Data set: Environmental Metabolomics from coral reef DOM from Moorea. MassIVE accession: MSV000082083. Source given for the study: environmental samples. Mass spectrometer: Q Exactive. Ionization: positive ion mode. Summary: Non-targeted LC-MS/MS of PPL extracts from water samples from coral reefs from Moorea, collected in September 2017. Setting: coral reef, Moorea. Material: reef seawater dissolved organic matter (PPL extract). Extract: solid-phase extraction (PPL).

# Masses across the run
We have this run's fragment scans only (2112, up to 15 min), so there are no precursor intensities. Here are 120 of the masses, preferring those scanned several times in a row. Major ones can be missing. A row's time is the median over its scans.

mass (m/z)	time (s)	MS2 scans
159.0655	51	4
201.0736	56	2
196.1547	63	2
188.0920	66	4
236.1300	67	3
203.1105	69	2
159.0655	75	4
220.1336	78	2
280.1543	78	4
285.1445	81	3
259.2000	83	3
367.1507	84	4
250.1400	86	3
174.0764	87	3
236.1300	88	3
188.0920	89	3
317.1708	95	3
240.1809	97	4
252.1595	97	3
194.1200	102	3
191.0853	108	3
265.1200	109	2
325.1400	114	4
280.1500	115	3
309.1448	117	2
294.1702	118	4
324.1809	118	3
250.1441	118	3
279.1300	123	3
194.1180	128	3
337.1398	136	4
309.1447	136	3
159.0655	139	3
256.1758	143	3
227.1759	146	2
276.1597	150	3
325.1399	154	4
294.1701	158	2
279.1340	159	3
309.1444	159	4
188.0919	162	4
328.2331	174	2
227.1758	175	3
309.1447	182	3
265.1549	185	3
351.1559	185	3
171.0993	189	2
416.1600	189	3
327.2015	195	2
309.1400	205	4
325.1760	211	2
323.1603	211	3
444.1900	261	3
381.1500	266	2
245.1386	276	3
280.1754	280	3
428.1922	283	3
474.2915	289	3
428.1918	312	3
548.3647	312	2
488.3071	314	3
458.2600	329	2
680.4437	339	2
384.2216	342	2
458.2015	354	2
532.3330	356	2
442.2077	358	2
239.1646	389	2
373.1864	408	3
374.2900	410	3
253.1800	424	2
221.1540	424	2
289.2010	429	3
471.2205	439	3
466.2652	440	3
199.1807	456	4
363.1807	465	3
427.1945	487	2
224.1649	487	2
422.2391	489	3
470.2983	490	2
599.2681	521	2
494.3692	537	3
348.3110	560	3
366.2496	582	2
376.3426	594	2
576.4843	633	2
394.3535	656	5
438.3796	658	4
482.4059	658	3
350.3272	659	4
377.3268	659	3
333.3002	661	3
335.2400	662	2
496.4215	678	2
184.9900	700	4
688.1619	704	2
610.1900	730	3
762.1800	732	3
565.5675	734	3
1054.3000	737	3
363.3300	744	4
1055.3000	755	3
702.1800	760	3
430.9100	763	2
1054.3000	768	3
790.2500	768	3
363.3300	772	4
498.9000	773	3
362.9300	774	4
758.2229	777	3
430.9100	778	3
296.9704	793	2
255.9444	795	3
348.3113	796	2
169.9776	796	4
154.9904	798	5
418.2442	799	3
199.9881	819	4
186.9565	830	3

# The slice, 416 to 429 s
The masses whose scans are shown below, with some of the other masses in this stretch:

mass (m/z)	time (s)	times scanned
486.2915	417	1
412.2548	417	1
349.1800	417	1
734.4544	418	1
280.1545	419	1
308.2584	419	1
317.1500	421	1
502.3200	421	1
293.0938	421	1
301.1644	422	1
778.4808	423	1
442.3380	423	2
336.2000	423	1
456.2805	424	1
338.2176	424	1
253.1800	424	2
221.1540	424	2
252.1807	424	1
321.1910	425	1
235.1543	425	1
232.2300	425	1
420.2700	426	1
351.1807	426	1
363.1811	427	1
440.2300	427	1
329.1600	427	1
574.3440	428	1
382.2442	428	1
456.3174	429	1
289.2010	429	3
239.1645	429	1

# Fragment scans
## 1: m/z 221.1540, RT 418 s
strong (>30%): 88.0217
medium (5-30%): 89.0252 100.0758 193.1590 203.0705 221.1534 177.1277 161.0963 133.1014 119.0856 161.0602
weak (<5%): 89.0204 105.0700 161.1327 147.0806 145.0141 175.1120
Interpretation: Best ion formula, uncertain: C14H21O2+. This scan alone may not settle the call. Some main peaks are unassigned, so the spectrum may be mixed.

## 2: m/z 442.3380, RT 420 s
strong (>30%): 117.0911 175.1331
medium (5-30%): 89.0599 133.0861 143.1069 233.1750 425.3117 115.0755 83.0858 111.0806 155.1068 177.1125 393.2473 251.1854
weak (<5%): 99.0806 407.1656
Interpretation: [M+NH4]+ of C21H44O8, probably PPG (7), CC(O)COC(C)COC(C)COC(C)COC(C)COC(C)COC(C)CO. Likely class: Organooxygen compounds.
Assigned peaks:
- 425.3117 C21H45O8+ (loss of NH3)
- 251.1854 C12H27O5+ (loss of C9H21NO3)
- 233.1750 C12H25O4+
- 177.1125 C8H17O4+
- 175.1331 C9H19O3+
- 155.1068 C9H15O2+
- 143.1069 C8H15O2+
- 133.0861 C6H13O3+
- 117.0911 C6H13O2+
- 115.0755 C6H11O2+
- 111.0806 C7H11O+
- 99.0806 C6H11O+
- 89.0599 C4H9O2+ (*COC(C)CO)
- 83.0858 C6H11+
Candidates for C21H44O8 [M+NH4]+, with the chance of each:
- 0.70 PPG (7), CC(O)COC(C)COC(C)COC(C)COC(C)COC(C)COC(C)CO
- 0.04 CC(O)COCC(C)OCC(C)OCC(C)OCC(C)OCC(C)OCC(C)O
- 0.26 not listed

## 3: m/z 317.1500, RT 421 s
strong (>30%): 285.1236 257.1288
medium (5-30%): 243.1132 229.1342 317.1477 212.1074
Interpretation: Ion C17H21N2O4+, likely [M+H]+ of C17H20N2O4; structure open.
Assigned peaks:
- 317.1477 C17H21N2O4+ (precursor)
- 285.1236 C16H17N2O3+ (loss of CH4O)
- 257.1288 C15H17N2O2+ (loss of C2H4O2)
- 243.1132 C14H15N2O2+ (loss of C3H6O2)
- 229.1342 C14H17N2O+ (loss of C3H4O3)
- 212.1074 C14H14NO+ (loss of C3H7NO3)

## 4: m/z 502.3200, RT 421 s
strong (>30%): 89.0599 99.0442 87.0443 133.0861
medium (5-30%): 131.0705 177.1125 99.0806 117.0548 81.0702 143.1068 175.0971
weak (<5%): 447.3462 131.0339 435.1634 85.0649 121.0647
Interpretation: Tentative formulas, best first: C26H48NO6S+, score 0.83. Assuming C26H48NO6S+: peaks explained: 175.0971 C8H15O4+, 143.1068 C8H15O2+, 131.0705 C6H11O3+, 131.0339 C5H7O4+, 121.0647 C8H9O+, 117.0548 C5H9O3+, 99.0806 C6H11O+, 99.0442 C5H7O2+, 87.0443 C4H7O2+, 85.0649 C5H9O+, 81.0702 C6H9+. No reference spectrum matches.

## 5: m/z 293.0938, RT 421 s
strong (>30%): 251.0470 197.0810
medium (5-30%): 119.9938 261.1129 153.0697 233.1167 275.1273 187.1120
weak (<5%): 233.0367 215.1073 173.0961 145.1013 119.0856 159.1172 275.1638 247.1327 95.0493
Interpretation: Likely calcium adduct ion: CaC13H19NO4+.

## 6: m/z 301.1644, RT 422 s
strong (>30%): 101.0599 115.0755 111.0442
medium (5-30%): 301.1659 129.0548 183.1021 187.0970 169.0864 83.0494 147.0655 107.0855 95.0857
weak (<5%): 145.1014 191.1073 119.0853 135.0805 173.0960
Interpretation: Best ion formula, uncertain: C15H25O6+. Another ion of the same compound would help confirm this.
Assigned peaks:
- 301.1659 C15H25O6+ (precursor)
- 191.1073 C12H15O2+
- 187.0970 C9H15O4+ (loss of C6H10O2)
- 183.1021 C10H15O3+ (loss of C5H10O3)
- 173.0960 C12H13O+
- 169.0864 C9H13O3+ (loss of C6H12O3)
- 147.0655 C6H11O4+ (loss of C9H14O2)
- 145.1014 C11H13+
- 135.0805 C9H11O+ (loss of C6H14O5)
- 129.0548 C6H9O3+ (loss of C9H16O3)
- 119.0853 C9H11+ (loss of C6H14O6)
- 115.0755 C6H11O2+ (loss of C9H14O4)
- 111.0442 C6H7O2+ (loss of C9H18O4)
- 107.0855 C8H11+ (loss of C7H14O6)
- 101.0599 C5H9O2+
- 95.0857 C7H11+
- 83.0494 C5H7O+

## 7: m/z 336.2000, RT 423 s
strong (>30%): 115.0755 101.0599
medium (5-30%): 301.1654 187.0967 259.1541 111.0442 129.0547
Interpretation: Best ion formula, uncertain: C13H31NNaO7+. Another ion of the same compound would help confirm this.
Assigned peaks:
- 259.1541 C13H23O5+
- 129.0547 C6H9O3+
- 115.0755 C6H11O2+
- 111.0442 C6H7O2+
- 101.0599 C5H9O2+

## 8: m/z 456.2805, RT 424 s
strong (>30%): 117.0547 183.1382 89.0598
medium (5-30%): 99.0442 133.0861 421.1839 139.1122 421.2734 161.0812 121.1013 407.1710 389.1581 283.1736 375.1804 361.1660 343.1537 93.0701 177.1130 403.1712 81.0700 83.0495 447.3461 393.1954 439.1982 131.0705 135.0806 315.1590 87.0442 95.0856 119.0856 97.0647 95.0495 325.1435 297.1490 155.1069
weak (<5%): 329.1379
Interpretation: Ion C20H42NO10+, likely [M+NH4]+ of C20H38O10; structure open.
Assigned peaks:
- 183.1382 C11H19O2+
- 177.1130 C8H17O4+
- 161.0812 C7H13O4+
- 155.1069 C9H15O2+
- 139.1122 C9H15O+
- 135.0806 C9H11O+
- 133.0861 C6H13O3+
- 131.0705 C6H11O3+
- 121.1013 C9H13+
- 119.0856 C9H11+
- 117.0547 C5H9O3+
- 99.0442 C5H7O2+
- 97.0647 C6H9O+
- 95.0856 C7H11+
- 95.0495 C6H7O+
- 93.0701 C7H9+
- 89.0598 C4H9O2+
- 87.0442 C4H7O2+
- 83.0495 C5H7O+
- 81.0700 C6H9+

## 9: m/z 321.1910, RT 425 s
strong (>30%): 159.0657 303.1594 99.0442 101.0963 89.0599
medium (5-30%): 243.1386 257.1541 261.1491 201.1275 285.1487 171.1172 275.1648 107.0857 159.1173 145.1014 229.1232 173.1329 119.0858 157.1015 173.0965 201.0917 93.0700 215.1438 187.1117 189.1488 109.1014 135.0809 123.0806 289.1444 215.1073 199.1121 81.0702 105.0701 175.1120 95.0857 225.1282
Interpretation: Ion C15H29O7+, likely [M+H]+ of C15H28O7; structure open. This scan alone may not settle the call.
Assigned peaks:
- 201.1275 C14H17O+
- 189.1488 C10H21O3+ (loss of C5H8O4)
- 187.1117 C13H15O+
- 175.1120 C12H15O+
- 173.1329 C13H17+
- 173.0965 C12H13O+
- 171.1172 C13H15+
- 159.1173 C12H15+
- 159.0657 C7H11O4+ (loss of C8H18O3)
- 157.1015 C12H13+
- 145.1014 C11H13+
- 135.0809 C9H11O+
- 123.0806 C8H11O+
- 119.0858 C9H11+
- 109.1014 C8H13+
- 107.0857 C8H11+
- 105.0701 C8H9+
- 101.0963 C6H13O+
- 99.0442 C5H7O2+
- 95.0857 C7H11+
- 93.0700 C7H9+
- 89.0599 C4H9O2+
- 81.0702 C6H9+

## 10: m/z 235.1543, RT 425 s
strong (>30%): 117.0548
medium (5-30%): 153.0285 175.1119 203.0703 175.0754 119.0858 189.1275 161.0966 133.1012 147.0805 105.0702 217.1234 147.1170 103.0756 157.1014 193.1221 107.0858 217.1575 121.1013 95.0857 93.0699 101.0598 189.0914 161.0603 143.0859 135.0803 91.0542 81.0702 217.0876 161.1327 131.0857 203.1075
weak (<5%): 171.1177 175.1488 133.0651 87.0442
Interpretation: Ion C11H23O5+, likely [M+H]+ of C11H22O5; structure open.
Assigned peaks:
- 147.0805 C10H11O+
- 135.0803 C9H11O+
- 133.1012 C10H13+
- 133.0651 C9H9O+
- 131.0857 C10H11+
- 121.1013 C9H13+
- 119.0858 C9H11+
- 117.0548 C5H9O3+ (loss of C6H14O2)
- 107.0858 C8H11+
- 105.0702 C8H9+
- 103.0756 C5H11O2+ (loss of C6H12O3)
- 101.0598 C5H9O2+ (loss of C6H14O3)
- 95.0857 C7H11+
- 93.0699 C7H9+
- 91.0542 C7H7+
- 87.0442 C4H7O2+ (loss of C7H16O3)
- 81.0702 C6H9+

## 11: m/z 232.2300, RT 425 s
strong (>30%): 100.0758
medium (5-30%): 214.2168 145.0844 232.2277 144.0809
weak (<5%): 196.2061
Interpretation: Ion C13H30NO2+, likely [M+H]+ of C13H29NO2; structure open.
Assigned peaks:
- 232.2277 C13H30NO2+ (precursor)
- 214.2168 C13H28NO+ (loss of H2O)
- 196.2061 C13H26N+ (loss of 2 H2O)
- 100.0758 C5H10NO+

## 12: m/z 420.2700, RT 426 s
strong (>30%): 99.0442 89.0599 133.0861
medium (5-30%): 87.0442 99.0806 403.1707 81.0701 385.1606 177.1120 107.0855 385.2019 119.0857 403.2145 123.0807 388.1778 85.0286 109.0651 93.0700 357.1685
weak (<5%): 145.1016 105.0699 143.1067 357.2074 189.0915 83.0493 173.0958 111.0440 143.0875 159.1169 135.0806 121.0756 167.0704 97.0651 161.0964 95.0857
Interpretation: Fragments with one fitting formula: 133.0861 C6H13O3+, 123.0807 C8H11O+, 119.0857 C9H11+, 109.0651 C7H9O+, 107.0855 C8H11+, 99.0806 C6H11O+, 99.0442 C5H7O2+, 93.0700 C7H9+, 89.0599 C4H9O2+, 87.0442 C4H7O2+, 85.0286 C4H5O2+, 81.0701 C6H9+. Commonly read as 133.0861 (polyethylene glycol unit), 89.0599 (polyethylene glycol unit), though other structures fit. No confident formula. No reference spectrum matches.

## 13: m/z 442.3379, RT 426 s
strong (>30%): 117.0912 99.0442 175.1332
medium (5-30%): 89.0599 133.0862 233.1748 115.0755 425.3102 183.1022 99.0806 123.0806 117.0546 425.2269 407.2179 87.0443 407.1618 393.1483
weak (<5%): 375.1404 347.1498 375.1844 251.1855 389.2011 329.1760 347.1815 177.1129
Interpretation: [M+NH4]+ of C21H44O8; a weak lead is PPG (7), CC(O)COC(C)COC(C)COC(C)COC(C)COC(C)COC(C)CO or something close to it.
Assigned peaks:
- 425.3102 C21H45O8+ (loss of NH3)
- 251.1855 C12H27O5+ (loss of C9H21NO3)
- 233.1748 C12H25O4+
- 183.1022 C10H15O3+
- 177.1129 C8H17O4+
- 175.1332 C9H19O3+
- 133.0862 C6H13O3+
- 123.0806 C8H11O+
- 117.0912 C6H13O2+
- 117.0546 C5H9O3+
- 115.0755 C6H11O2+
- 99.0806 C6H11O+
- 99.0442 C5H7O2+
- 89.0599 C4H9O2+
- 87.0443 C4H7O2+
Candidates for C21H44O8 [M+NH4]+, with the chance of each:
- 0.08 PPG (7), CC(O)COC(C)COC(C)COC(C)COC(C)COC(C)COC(C)CO
- 0.03 OCCCOCCCOCCCOCCCOCCCOCCCOCCCO
- 0.89 not listed

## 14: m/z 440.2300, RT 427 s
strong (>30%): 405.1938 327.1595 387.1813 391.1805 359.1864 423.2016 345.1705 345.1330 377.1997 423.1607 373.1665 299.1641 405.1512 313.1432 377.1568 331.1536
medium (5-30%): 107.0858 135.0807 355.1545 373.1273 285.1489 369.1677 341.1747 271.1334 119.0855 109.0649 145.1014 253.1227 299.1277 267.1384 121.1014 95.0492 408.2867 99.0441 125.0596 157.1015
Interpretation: Ion C22H34NO8+, likely [M+NH4]+ of C22H30O8; structure open.
Assigned peaks:
- 423.2016 C22H31O8+ (loss of NH3)
- 387.1813 C22H27O6+ (loss of 2 H2O + NH3)
- 359.1864 C21H27O5+
- 355.1545 C21H23O5+
- 345.1705 C20H25O5+
- 345.1330 C19H21O6+
- 341.1747 C21H25O4+
- 331.1536 C19H23O5+
- 327.1595 C20H23O4+
- 313.1432 C19H21O4+
- 299.1641 C19H23O3+
- 157.1015 C12H13+
- 145.1014 C11H13+
- 135.0807 C9H11O+
- 125.0596 C7H9O2+
- 121.1014 C9H13+
- 119.0855 C9H11+
- 109.0649 C7H9O+
- 107.0858 C8H11+
- 99.0441 C5H7O2+
- 95.0492 C6H7O+

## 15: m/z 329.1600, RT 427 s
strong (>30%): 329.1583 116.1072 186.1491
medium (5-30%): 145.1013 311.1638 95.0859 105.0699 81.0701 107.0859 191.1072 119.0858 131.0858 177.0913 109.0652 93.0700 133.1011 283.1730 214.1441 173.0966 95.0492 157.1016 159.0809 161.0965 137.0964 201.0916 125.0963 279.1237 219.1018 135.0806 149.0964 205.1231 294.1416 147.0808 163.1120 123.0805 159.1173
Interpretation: Best ion formula, uncertain: C16H25O7+. Another ion of the same compound would help confirm this.
Assigned peaks:
- 329.1583 C16H25O7+ (precursor)
- 279.1237 C15H19O5+
- 219.1018 C13H15O3+
- 205.1231 C13H17O2+ (loss of C3H8O5)
- 201.0916 C13H13O2+
- 191.1072 C12H15O2+ (loss of C4H10O5)
- 177.0913 C11H13O2+ (loss of C5H12O5)
- 173.0966 C12H13O+
- 163.1120 C11H15O+ (loss of C5H10O6)
- 161.0965 C11H13O+ (loss of C5H12O6)
- 159.1173 C12H15+ (loss of C4H10O7)
- 159.0809 C11H11O+
- 157.1016 C12H13+
- 149.0964 C10H13O+ (loss of C6H12O6)
- 147.0808 C10H11O+ (loss of C6H14O6)
- 145.1013 C11H13+ (loss of C5H12O7)
- 137.0964 C9H13O+ (loss of C7H12O6)
- 135.0806 C9H11O+ (loss of C7H14O6)
- 133.1011 C10H13+ (loss of C6H12O7)
- 131.0858 C10H11+ (loss of C6H14O7)
- 125.0963 C8H13O+
- 123.0805 C8H11O+
- 119.0858 C9H11+
- 109.0652 C7H9O+
- 107.0859 C8H11+
- 105.0699 C8H9+
- 95.0859 C7H11+
- 95.0492 C6H7O+
- 93.0700 C7H9+
- 81.0701 C6H9+

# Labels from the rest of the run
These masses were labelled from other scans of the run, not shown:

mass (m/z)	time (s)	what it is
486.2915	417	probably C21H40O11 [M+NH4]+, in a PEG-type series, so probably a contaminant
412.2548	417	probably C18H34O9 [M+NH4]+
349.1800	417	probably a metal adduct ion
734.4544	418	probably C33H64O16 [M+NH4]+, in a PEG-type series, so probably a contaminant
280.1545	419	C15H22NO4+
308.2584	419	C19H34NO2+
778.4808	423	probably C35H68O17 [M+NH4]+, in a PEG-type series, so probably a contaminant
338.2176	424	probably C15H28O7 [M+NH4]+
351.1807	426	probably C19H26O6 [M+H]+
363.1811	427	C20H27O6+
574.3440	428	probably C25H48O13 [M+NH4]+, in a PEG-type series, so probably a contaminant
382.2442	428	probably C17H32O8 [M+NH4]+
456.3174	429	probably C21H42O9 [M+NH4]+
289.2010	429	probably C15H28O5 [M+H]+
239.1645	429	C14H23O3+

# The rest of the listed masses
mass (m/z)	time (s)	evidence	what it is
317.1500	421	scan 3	probably C17H20N2O4 [M+H]+
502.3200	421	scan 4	not assigned
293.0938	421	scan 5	probably a calcium adduct ion
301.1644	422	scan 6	tentatively C15H25O6+
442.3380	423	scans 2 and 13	likely PPG (7), C21H44O8 [M+NH4]+, usually a lab contaminant
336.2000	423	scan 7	tentatively C13H31NNaO7+
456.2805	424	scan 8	probably C20H38O10 [M+NH4]+
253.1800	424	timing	probably [M+H-2H2O]+ of the molecule that gives 289.2010 (C15H28O5)
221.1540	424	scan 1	tentatively C14H21O2+ (the spectrum may be mixed)
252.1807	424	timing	probably [M+NH4]+ of the molecule that gives 235.1543 (C11H22O5)
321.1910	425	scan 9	probably C15H28O7 [M+H]+
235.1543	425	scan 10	probably C11H22O5 [M+H]+
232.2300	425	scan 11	probably C13H29NO2 [M+H]+
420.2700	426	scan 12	not assigned
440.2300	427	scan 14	probably C22H30O8 [M+NH4]+
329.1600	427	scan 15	tentatively C16H25O7+

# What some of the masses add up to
- At 425 s, 2 masses probably come from one molecule, C11H22O5: 235.1543 [M+H]+ and 252.1807 [M+NH4]+.
- At 429 s, 2 masses probably come from one molecule, C15H28O5: 289.2010 [M+H]+ and 253.1800 [M+H-2H2O]+.